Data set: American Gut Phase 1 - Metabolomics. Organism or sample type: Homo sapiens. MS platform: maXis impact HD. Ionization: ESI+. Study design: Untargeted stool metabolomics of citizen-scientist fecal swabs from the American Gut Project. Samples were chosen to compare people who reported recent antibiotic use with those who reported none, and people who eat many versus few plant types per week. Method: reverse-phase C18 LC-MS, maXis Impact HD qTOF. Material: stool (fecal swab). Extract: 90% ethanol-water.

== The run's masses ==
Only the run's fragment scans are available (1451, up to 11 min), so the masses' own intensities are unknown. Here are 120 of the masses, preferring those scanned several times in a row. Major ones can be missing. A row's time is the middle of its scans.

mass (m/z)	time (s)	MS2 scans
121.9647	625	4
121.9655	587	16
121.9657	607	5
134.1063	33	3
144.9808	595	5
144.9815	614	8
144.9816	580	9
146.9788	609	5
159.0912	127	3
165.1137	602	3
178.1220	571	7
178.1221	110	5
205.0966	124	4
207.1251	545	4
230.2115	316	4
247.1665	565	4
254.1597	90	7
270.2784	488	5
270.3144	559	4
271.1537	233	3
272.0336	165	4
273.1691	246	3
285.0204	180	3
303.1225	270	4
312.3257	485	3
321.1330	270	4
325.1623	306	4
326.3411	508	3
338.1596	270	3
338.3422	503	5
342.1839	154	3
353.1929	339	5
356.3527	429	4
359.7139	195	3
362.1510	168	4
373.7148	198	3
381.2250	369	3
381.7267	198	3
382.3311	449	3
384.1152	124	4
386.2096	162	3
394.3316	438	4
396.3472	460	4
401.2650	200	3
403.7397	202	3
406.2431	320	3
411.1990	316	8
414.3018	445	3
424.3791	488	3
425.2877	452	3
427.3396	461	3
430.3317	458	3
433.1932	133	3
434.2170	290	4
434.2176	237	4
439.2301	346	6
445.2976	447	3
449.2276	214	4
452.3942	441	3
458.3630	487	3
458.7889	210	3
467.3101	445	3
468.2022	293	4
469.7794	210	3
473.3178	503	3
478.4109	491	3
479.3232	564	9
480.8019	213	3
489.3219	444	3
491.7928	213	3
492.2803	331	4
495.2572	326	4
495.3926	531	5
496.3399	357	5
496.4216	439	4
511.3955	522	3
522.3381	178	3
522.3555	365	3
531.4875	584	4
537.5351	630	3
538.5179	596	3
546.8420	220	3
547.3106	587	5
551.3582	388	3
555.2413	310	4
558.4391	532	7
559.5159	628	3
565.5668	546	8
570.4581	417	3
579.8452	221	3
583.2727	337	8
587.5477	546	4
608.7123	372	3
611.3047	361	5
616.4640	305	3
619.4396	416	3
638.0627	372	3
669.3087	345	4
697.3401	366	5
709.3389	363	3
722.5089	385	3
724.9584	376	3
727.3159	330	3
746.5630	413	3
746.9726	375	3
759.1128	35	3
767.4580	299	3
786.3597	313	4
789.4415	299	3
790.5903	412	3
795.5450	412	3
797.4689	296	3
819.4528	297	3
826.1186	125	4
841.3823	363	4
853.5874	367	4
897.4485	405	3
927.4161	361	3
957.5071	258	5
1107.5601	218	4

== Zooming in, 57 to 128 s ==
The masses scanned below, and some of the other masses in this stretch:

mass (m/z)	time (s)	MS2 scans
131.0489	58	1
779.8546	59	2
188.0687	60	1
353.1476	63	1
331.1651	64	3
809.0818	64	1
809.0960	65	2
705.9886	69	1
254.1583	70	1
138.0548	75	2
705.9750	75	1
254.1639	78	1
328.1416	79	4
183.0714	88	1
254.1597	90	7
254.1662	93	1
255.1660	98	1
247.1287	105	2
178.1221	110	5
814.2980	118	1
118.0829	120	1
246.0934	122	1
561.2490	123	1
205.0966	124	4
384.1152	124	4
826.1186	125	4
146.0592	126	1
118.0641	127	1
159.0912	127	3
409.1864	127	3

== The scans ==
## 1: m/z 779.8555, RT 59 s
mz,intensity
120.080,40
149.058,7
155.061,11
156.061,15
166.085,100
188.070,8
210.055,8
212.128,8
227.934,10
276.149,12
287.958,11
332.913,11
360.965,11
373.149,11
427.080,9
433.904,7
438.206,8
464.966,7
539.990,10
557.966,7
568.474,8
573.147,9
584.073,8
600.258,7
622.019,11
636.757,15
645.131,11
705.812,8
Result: Fragments with one fitting formula: 155.061 C10H7N2+, 120.080 C8H10N+. Formula: undetermined. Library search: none.

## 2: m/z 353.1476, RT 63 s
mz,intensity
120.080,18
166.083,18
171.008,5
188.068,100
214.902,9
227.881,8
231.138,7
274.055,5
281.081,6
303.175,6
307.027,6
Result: Ion formula probably C18H22N2NaO4+. (p = 0.81).
Peak formulas, by exact mass: 231.138 C15H19O2+; 188.068 C9H11NNaO2+; 166.083 C7H13NNaO2+; 120.080 C8H10N+

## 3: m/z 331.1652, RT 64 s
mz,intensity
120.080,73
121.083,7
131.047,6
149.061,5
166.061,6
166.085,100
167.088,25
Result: Neutral formula C9H11NO2 ([2M+H]+); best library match Phenylalanine, SMILES c1cccc(CC(N)C(=O)O)c1. Class: Organic acids and derivatives / Carboxylic acids and derivatives.
Peak formulas, by exact mass: 166.085 C9H12NO2+; 120.080 C8H10N+ phenylalanine immonium

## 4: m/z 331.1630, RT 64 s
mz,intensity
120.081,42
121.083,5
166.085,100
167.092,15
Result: Composition C18H23N2O4+; not identified further. (p = 1.00). Class: Carboxylic acids and derivatives.
Peak formulas, by exact mass: 166.085 C9H12NO2+; 120.081 C8H10N+

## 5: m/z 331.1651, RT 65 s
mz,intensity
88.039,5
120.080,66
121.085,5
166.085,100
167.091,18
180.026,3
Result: Level 2: Phenylalanine | C9H11NO2 | [2M+H]+ | NC(Cc1ccccc1)C(=O)O.
Peak formulas, by exact mass: 166.085 C9H12NO2+; 120.080 C8H10N+ phenylalanine immonium

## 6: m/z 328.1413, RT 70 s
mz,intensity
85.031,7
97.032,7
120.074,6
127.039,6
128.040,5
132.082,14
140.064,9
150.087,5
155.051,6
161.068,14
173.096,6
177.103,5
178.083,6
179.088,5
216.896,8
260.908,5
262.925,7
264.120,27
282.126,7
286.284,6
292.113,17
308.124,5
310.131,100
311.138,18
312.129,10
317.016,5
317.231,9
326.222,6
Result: Losses from the precursor: H2O to 310.131. Fragments with one fitting formula: 127.039 C6H7O3+. Ranked ion formulas (unconfirmed): C12H26NO7S+, score 0.14. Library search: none.

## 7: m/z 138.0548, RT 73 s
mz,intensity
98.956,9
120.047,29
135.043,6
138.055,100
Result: Composition C7H8NO2+; not identified further.

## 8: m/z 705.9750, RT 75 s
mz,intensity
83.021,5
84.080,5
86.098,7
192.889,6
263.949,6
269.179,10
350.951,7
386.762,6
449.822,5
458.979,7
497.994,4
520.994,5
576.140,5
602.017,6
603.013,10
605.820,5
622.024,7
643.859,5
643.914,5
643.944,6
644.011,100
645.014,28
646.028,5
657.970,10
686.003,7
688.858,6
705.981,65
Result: Losses from the precursor: CH4S to 657.970. Fragments with one fitting formula: 84.080 C5H10N+. Ranked ion formulas (unconfirmed): C19H22FKNO20S2+, score 1.00. Top candidate: [M+K]+ of C19H22FNO20S2. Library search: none.

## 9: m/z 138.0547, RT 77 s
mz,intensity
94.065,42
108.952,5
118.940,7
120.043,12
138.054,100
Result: Composition C7H8NO2+; not identified further. (p = 1.00).
Peak formulas, by exact mass: 138.054 C7H8NO2+ (precursor); 120.043 C7H6NO+ (H2O lost); 94.065 C6H8N+ (CO2 lost)

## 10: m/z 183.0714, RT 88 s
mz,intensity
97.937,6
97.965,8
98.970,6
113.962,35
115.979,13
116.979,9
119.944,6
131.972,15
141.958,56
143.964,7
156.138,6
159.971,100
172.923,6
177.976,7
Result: Reads as inorganic or metal-containing ion. This scan alone may not settle the call. (p = 0.57)

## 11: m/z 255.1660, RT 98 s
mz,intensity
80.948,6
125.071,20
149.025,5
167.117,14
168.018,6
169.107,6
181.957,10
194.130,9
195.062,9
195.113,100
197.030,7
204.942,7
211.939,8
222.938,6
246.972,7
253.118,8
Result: Formula: undetermined. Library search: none.

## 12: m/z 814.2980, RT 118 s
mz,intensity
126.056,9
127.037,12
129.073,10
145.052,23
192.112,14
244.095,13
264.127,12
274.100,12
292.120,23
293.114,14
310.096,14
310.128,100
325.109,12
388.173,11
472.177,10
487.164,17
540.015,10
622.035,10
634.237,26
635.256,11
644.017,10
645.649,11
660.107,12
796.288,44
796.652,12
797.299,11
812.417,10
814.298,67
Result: Losses from the precursor: H2O to 796.288, C6H12O6 to 634.237. Formula: undetermined. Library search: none.

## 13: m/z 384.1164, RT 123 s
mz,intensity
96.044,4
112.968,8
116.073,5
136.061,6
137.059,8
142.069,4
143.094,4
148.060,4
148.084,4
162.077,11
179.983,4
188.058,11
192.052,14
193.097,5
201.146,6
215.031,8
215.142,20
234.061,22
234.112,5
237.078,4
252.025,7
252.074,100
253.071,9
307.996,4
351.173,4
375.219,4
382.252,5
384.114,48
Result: Formula C14H17N5O8, ion [M+H]+. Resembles S-N6-succinyladenosine (O=C(O)CC(Nc1ncnc2c1ncn2C1OC(CO)C(O)C1O)C(=O)O) but not peak for peak; possibly an isomer.
Peak formulas, by exact mass: 384.114 C14H18N5O8+ (precursor); 252.074 C11H12N2O5+•; 234.061 C9H8N5O3+; 192.052 C7H6N5O2+; 188.058 C10H8N2O2+•; 162.077 C7H8N5+; 148.060 C5H10NO4+; 136.061 C5H6N5+

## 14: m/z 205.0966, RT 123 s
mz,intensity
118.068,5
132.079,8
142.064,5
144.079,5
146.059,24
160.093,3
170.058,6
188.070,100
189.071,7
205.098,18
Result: Level 2: Tryptophan | C11H12N2O2 | [M+H]+ | NC(Cc1c[nH]c2ccccc12)C(=O)O Ambiguous: O=C(O)CNCc1c[nH]c2ccccc12 fits too. Class: Organoheterocyclic compounds / Indoles and derivatives.
Peak formulas, by exact mass: 205.098 C11H13N2O2+ (precursor); 188.070 C11H10NO2+ (NH3 lost)

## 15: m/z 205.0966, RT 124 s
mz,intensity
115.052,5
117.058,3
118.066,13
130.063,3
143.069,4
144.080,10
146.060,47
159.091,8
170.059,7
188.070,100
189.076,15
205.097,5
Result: Putatively Tryptophan (C11H12N2O2, [M+H]+): NC(Cc1c[nH]c2ccccc12)C(=O)O Alternative with the same formula: O=C(O)CNCc1c[nH]c2ccccc12. Belongs to Organoheterocyclic compounds / Indoles and derivatives.
Peak formulas, by exact mass: 205.097 C11H13N2O2+ (precursor); 188.070 C11H10NO2+ (NH3 lost); 170.059 C11H8NO+ (H2O + NH3 lost); 159.091 C10H11N2+ (CH2O2 lost); 146.060 C9H8NO+ (C2H5NO lost); 144.080 C10H10N+ (CH3NO2 lost); 118.066 C8H8N+ (C3H5NO2 lost)

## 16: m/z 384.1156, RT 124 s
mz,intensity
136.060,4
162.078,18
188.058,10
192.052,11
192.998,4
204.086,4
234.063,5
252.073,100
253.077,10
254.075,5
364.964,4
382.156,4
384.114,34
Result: [M+H]+ of C14H17N5O8. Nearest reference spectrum S-N6-succinyladenosine, O=C(O)CC(Nc1ncnc2c1ncn2C1OC(CO)C(O)C1O)C(=O)O; the fit is partial, so an isomer is as likely. Belongs to Nucleosides, nucleotides, and analogues > Purine nucleosides.
Peak formulas, by exact mass: 384.114 C14H18N5O8+ (precursor); 252.073 C9H10N5O4+; 188.058 C10H8N2O2+•; 162.078 C7H8N5+; 136.060 C4H10NO4+

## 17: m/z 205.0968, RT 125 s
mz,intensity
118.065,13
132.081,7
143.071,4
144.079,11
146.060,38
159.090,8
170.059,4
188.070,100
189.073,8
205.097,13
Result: Neutral formula C11H12N2O2 ([M+H]+); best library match Tryptophan, SMILES NC(Cc1c[nH]c2ccccc12)C(=O)O. Could also be O=C(O)CNCc1c[nH]c2ccccc12.
Peak formulas, by exact mass: 205.097 C11H13N2O2+ (precursor); 188.070 C11H10NO2+ (NH3 lost); 170.059 C11H8NO+ (H2O + NH3 lost); 146.060 C9H8NO+ (C2H5NO lost); 132.081 C9H10N+ (C2H3NO2 lost); 118.065 C8H8N+ (C3H5NO2 lost)

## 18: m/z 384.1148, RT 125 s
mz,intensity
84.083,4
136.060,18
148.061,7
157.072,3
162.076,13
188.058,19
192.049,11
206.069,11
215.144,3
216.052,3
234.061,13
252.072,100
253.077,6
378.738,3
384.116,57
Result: [M+H]+ of C14H17N5O8. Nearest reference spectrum S-N6-succinyladenosine, C(CC(=O)O)(Nc1ncnc2c1ncn2C1OC(CO)C(O)C1O)C(=O)O; the fit is partial, so an isomer is as likely.
Peak formulas, by exact mass: 384.116 C14H18N5O8+ (precursor); 252.072 C9H10N5O4+; 216.052 C9H6N5O2+; 206.069 C10H10N2O3+•; 188.058 C10H8N2O2+•; 148.061 C6H6N5+; 136.060 C4H10NO4+

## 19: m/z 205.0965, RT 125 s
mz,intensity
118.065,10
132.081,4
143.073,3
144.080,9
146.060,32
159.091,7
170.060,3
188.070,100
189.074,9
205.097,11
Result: [M+H]+ of Tryptophan (C11H12N2O2); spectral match. NC(Cc1c[nH]c2ccccc12)C(=O)O Could also be O=C(O)CNCc1c[nH]c2ccccc12. (Organoheterocyclic compounds / Indoles and derivatives).
Peak formulas, by exact mass: 205.097 C11H13N2O2+ (precursor); 188.070 C11H10NO2+ (NH3 lost); 170.060 C11H8NO+ (H2O + NH3 lost); 159.091 C10H11N2+ (CH2O2 lost); 146.060 C9H8NO+ (C2H5NO lost); 144.080 C10H10N+ (CH3NO2 lost); 132.081 C9H10N+ (C2H3NO2 lost); 118.065 C8H8N+ (C3H5NO2 lost)

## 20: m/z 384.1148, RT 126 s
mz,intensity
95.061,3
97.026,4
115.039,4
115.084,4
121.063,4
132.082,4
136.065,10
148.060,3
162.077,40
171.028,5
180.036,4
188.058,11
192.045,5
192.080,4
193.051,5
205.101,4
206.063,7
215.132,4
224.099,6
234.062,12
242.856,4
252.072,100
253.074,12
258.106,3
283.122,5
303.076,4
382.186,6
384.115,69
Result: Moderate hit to S-N6-succinyladenosine, O=C(O)CC(Nc1ncnc2c1ncn2C1OC(CO)C(O)C1O)C(=O)O; C14H17N5O8 as [M+H]+. The formula is firmer than the structure.
Peak formulas, by exact mass: 384.115 C14H18N5O8+ (precursor); 252.072 C9H10N5O4+; 234.062 C9H8N5O3+; 188.058 C10H8N2O2+•; 162.077 C7H8N5+; 148.060 C5H10NO4+; 115.039 C5H7O3+

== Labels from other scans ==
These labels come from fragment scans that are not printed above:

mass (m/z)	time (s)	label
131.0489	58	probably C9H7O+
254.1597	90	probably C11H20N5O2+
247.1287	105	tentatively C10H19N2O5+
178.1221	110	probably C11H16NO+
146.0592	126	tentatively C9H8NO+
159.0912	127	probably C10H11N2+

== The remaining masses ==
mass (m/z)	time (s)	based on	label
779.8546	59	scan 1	no label
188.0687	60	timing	probably [M+Na]+ of the molecule that gives 331.1651 (putatively Phenylalanine)
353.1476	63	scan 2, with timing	probably [2M+Na]+ of the molecule that gives 331.1651 (putatively Phenylalanine)
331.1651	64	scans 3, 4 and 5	putatively Phenylalanine, C9H11NO2 [2M+H]+
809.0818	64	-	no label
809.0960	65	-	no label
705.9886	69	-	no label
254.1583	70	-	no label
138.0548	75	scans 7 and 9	probably C7H8NO2+
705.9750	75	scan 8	no label
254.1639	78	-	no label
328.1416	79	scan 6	no label
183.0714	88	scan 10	probably an inorganic or metal-containing ion
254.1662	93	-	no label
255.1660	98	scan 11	no label
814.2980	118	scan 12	no label
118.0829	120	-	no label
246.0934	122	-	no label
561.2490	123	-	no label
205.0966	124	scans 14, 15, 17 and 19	putatively Tryptophan or an isomer, C11H12N2O2 [M+H]+
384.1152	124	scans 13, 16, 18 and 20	tentatively S-N6-succinyladenosine or an isomer, C14H17N5O8 [M+H]+
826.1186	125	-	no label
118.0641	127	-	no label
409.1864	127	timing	probably [2M+H]+ of the molecule that gives 205.0966 (putatively Tryptophan or an isomer)

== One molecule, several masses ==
- At 64 s, 3 masses probably come from one molecule, putatively Phenylalanine (C9H11NO2): 331.1651 [2M+H]+, 188.0687 [M+Na]+ and 353.1476 [2M+Na]+.
- At 124 s, 2 masses probably come from one molecule, putatively Tryptophan or an isomer (C11H12N2O2): 205.0966 [M+H]+ and 409.1864 [2M+H]+.